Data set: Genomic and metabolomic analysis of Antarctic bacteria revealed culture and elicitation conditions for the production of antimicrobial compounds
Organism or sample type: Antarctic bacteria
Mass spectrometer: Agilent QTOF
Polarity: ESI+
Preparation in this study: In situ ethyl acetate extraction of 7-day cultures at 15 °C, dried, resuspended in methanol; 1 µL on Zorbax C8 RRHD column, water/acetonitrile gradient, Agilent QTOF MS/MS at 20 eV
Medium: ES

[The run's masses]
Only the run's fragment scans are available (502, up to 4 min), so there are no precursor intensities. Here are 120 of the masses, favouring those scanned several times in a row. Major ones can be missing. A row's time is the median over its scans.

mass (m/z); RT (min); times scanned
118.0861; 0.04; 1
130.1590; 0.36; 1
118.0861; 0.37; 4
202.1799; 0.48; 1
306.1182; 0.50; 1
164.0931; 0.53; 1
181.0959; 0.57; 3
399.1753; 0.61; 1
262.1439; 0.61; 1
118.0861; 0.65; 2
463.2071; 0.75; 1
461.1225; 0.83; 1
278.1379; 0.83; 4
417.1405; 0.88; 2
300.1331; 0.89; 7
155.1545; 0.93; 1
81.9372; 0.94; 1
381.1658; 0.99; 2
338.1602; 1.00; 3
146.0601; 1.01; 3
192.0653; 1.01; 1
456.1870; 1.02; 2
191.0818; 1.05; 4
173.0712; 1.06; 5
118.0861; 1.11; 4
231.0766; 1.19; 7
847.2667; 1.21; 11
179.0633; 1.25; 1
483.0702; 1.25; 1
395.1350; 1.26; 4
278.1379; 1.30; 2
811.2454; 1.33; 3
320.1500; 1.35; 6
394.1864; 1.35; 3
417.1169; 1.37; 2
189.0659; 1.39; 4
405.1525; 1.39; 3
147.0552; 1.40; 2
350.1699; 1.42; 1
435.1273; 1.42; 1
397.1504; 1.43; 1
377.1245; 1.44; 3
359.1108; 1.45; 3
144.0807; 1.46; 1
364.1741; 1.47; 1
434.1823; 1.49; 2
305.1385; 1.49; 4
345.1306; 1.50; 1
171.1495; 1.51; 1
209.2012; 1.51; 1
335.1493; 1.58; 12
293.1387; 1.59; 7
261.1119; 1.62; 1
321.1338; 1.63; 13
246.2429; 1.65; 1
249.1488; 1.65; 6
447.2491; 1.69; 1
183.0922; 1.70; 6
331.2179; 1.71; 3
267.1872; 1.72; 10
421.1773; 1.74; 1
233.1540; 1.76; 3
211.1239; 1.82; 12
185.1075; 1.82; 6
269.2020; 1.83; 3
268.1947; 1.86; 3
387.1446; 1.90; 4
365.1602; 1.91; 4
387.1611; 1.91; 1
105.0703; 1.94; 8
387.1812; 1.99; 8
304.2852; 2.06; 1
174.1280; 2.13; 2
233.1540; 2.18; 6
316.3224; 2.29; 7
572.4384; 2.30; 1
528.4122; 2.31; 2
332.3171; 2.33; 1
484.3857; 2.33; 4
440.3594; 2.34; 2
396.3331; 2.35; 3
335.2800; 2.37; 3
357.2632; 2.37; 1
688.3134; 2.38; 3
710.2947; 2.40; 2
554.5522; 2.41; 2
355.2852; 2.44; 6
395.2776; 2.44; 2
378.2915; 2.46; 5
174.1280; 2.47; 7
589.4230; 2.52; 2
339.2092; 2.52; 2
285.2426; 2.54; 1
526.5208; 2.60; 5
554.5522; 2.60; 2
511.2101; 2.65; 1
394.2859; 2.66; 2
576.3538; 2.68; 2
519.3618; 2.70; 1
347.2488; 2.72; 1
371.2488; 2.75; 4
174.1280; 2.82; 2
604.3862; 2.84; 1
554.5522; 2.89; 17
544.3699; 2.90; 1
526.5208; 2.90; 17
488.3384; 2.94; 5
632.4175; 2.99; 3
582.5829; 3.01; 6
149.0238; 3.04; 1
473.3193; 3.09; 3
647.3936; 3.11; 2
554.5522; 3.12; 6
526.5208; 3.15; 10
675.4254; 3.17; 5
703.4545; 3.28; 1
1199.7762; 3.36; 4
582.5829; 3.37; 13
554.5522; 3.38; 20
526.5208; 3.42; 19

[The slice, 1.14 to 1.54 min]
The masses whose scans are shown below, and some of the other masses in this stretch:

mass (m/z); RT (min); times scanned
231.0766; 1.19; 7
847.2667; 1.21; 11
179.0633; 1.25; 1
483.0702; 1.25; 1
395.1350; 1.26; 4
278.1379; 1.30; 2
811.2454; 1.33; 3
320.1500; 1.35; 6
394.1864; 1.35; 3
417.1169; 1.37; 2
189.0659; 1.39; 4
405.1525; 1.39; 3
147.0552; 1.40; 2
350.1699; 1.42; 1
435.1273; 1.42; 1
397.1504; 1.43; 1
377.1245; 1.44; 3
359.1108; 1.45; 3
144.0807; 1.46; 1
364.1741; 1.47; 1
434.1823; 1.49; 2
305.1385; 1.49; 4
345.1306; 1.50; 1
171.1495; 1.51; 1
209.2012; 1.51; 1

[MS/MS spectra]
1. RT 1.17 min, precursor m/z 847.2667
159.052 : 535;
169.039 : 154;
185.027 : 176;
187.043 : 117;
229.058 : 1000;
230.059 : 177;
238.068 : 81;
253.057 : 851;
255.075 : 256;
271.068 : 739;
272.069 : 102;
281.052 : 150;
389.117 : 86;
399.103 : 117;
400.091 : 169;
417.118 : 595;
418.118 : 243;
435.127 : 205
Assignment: Tentative composition C40H40N8NaO12+.

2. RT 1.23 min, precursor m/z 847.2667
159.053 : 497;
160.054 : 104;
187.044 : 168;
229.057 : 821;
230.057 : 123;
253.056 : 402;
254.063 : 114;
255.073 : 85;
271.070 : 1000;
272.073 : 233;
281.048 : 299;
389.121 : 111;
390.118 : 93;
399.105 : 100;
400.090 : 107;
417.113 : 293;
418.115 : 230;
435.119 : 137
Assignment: Tentative composition C40H40N8NaO12+.

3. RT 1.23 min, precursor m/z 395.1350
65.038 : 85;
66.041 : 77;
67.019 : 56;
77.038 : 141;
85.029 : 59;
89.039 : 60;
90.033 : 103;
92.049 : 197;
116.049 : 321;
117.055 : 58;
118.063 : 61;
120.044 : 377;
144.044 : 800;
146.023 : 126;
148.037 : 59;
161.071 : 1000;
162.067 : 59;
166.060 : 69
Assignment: Low-mass fragments fit 92.049 C6H6N+, 89.039 C7H5+, 85.029 C4H5O2+, 77.038 C6H5+. No confident formula. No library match.

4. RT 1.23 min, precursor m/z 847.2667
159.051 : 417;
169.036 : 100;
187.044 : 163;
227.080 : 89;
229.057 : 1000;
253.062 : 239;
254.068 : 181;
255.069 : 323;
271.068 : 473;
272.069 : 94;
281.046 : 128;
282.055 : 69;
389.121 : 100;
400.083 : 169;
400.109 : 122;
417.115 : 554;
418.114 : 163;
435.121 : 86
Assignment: Tentative composition C40H40N8NaO12+.

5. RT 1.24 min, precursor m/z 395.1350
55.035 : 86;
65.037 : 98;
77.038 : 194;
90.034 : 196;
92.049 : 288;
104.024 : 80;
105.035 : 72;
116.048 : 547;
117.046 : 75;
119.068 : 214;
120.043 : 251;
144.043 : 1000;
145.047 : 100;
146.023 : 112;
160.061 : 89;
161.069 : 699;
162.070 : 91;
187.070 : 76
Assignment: Low-mass fragments fit 119.068 C5H11O3+, 92.049 C6H6N+. No confident formula. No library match.

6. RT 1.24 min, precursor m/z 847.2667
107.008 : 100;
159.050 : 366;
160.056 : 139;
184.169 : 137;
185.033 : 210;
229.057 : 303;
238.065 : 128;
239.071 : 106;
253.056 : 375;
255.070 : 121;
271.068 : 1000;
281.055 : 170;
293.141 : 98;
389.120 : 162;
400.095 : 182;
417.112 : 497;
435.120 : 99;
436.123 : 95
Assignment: Tentative composition C40H40N8NaO12+.
Peak formulas, by exact mass: 184.169 C11H22NO+

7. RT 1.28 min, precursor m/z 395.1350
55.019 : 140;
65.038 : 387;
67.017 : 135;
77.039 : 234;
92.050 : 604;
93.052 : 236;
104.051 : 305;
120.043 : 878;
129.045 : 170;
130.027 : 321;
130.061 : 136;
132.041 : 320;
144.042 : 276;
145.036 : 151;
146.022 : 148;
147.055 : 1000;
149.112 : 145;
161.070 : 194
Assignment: Low-mass fragments fit 92.050 C6H6N+, 77.039 C6H5+, 55.019 C3H3O+. No confident formula. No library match.

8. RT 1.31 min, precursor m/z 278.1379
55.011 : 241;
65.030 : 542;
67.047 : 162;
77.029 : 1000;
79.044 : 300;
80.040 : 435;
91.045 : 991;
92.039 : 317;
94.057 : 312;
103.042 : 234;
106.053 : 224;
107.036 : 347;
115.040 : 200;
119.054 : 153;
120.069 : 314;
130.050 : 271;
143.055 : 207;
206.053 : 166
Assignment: Composition C15H20NO4+; not identified further. This scan alone may not settle the call. Much of the strong signal is not assigned to this ion.

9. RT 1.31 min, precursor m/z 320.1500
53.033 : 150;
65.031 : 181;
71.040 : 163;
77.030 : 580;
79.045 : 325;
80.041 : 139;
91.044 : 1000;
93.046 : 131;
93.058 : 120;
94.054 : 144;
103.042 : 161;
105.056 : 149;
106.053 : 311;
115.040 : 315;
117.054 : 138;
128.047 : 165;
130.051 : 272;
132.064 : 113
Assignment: Tentative composition C17H22NO5+. This scan alone may not settle the call. Much of the strong signal is not assigned to this ion.

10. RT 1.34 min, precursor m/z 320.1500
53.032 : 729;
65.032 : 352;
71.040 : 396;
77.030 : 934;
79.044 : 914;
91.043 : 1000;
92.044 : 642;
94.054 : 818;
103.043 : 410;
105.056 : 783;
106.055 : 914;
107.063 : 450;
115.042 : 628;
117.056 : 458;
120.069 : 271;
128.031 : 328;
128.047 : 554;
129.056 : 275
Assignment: Tentative composition C17H22NO5+. This scan alone may not settle the call. Much of the strong signal is not assigned to this ion.

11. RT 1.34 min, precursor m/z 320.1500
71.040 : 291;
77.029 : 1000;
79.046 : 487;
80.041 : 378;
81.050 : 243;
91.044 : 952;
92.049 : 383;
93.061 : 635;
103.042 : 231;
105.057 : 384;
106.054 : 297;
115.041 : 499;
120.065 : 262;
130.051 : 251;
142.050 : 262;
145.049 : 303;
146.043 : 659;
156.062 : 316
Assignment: Tentative composition C17H22NO5+. This scan alone may not settle the call. Much of the strong signal is not assigned to this ion.

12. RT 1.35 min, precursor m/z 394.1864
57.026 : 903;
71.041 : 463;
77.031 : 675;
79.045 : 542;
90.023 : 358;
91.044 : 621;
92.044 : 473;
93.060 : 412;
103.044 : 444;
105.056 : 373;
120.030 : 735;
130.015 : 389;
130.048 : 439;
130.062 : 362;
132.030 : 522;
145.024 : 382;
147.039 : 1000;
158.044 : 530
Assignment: No confident formula. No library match.

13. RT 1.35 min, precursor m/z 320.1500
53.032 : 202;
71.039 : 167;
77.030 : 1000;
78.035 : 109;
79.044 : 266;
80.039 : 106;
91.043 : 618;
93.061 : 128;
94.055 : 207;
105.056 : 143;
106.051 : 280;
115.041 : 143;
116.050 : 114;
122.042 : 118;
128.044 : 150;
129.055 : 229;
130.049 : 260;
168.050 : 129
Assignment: Tentative composition C17H22NO5+. This scan alone may not settle the call. Much of the strong signal is not assigned to this ion.

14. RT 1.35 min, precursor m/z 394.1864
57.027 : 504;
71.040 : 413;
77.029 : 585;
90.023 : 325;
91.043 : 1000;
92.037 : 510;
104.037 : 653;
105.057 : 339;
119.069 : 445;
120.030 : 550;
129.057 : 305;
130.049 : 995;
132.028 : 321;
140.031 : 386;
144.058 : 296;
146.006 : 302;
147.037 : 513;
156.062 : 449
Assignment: Low-mass fragments fit 119.069 C5H11O3+. No confident formula. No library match.

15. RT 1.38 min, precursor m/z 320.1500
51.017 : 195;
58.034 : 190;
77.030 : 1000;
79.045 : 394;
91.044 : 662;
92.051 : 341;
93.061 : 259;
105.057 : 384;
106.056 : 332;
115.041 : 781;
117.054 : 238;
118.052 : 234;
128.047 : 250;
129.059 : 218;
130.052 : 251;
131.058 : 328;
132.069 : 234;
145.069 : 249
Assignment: Tentative composition C17H22NO5+. This scan alone may not settle the call. Much of the strong signal is not assigned to this ion.

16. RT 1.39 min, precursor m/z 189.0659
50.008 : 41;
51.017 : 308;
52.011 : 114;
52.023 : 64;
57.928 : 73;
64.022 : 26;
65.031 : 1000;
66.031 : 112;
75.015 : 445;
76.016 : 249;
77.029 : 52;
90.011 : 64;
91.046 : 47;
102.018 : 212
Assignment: Composition C10H9N2O2+; not identified further. This scan alone may not settle the call. Much of the strong signal is not assigned to this ion.

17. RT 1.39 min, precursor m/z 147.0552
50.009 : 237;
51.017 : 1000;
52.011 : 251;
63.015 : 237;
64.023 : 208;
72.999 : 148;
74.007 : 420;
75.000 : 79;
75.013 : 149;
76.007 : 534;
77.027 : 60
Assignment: Composition C8H7N2O+; not identified further. This scan alone may not settle the call. Much of the strong signal is not assigned to this ion.

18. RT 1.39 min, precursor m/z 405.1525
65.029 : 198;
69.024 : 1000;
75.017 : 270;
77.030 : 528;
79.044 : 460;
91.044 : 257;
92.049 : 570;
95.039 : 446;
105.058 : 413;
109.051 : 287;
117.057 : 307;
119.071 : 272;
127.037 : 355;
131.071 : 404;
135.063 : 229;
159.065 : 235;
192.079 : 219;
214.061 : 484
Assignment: Low-mass fragments fit 92.049 C6H6N+. No confident formula. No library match.

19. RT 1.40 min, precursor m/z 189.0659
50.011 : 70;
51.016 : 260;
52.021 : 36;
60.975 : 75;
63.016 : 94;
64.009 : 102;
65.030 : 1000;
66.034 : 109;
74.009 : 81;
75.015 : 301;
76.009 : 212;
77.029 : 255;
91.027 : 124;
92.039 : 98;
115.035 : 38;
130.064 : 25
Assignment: Composition C10H9N2O2+; not identified further. This scan alone may not settle the call. Much of the strong signal is not assigned to this ion.

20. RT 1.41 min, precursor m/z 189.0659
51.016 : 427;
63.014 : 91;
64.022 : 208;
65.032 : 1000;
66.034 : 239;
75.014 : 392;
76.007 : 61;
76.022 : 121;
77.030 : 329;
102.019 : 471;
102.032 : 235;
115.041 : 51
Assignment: Composition C10H9N2O2+; not identified further. This scan alone may not settle the call. Much of the strong signal is not assigned to this ion.

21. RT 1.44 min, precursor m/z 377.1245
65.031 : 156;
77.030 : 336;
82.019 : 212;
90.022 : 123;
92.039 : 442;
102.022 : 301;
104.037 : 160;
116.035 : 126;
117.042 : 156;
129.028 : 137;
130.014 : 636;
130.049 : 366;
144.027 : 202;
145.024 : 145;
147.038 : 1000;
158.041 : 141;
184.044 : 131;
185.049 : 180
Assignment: Formula candidates: C18H22N2O5P+ 0.50. The first would be C18H21N2O5P as [M+H]+. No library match.

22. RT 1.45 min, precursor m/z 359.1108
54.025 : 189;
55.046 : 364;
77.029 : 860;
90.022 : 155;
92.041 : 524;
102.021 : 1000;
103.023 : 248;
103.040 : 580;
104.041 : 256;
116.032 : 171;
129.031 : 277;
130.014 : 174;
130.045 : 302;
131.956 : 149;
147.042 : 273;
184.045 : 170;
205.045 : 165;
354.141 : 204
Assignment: Low-mass fragments fit 116.032 C4H6NO3+. No confident formula. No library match.

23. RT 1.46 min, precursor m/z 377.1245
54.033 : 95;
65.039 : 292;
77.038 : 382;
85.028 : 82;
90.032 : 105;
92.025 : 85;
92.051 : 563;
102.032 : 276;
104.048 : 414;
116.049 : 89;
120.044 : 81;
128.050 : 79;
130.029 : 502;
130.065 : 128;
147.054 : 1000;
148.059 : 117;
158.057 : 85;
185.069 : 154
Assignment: Low-mass fragments fit 130.065 C9H8N+, 128.050 C9H6N+, 65.039 C5H5+, 54.033 C3H4N+. Formula candidates: C18H22N2O5P+ 0.19. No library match.

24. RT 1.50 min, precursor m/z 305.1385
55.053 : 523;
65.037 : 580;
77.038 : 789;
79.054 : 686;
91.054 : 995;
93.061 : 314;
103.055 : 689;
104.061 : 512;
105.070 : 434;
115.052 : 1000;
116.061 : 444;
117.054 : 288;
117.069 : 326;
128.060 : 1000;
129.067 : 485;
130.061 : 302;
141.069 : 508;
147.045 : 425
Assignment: Ion C17H21O5+, likely [M+H]+ of C17H20O5; structure open. This scan alone may not settle the call.
Peak formulas, by exact mass: 55.053 C4H7+; 65.037 C5H5+; 77.038 C6H5+; 79.054 C6H7+; 91.054 C7H7+; 103.055 C8H7+; 105.070 C8H9+; 117.069 C9H9+; 141.069 C11H9+; 147.045 C9H7O2+

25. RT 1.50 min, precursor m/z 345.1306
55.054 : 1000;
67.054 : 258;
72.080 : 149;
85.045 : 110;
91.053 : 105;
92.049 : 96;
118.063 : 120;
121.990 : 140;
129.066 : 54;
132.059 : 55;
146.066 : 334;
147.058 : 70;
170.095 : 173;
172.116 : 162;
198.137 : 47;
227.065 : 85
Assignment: Ion C17H22NaO6+, likely [M+Na]+ of C17H22O6; structure open. Another ion of the same compound would help confirm this.
Peak formulas, by exact mass: 55.054 C4H7+; 67.054 C5H7+

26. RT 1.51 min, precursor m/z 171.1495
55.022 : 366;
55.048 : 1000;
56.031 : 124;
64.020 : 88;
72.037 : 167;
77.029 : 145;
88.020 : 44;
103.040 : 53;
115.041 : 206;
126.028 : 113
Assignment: Composition C9H19N2O+; not identified further. This scan alone may not settle the call. Much of the strong signal is not assigned to this ion.

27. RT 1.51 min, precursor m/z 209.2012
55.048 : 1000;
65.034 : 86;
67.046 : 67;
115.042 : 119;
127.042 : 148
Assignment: Tentative composition C13H25N2+. This scan alone may not settle the call. Much of the strong signal is not assigned to this ion.

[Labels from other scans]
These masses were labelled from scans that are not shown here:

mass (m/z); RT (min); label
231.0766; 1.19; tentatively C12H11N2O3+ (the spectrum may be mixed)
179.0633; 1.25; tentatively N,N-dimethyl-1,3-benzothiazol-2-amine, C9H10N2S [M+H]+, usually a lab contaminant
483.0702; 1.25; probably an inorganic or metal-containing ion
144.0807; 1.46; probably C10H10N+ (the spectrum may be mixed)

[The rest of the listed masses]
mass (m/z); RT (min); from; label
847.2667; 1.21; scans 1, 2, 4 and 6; tentatively C40H40N8NaO12+
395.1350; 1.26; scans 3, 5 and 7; not assigned
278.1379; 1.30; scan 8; probably C15H20NO4+ (the spectrum may be mixed)
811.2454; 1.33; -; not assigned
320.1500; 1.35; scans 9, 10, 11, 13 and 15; tentatively C17H22NO5+ (the spectrum may be mixed)
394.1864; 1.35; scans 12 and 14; not assigned
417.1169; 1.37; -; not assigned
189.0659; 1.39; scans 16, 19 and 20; probably C10H9N2O2+ (the spectrum may be mixed)
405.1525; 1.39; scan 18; not assigned
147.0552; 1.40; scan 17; probably C8H7N2O+ (the spectrum may be mixed)
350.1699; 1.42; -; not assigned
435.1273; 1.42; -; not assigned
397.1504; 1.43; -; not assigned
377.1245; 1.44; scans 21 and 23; not assigned
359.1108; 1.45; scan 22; not assigned
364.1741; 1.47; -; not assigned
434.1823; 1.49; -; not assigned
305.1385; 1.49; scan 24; probably C17H20O5 [M+H]+
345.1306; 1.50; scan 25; probably C17H22O6 [M+Na]+
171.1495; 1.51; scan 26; probably C9H19N2O+ (the spectrum may be mixed)
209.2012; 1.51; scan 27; tentatively C13H25N2+ (the spectrum may be mixed)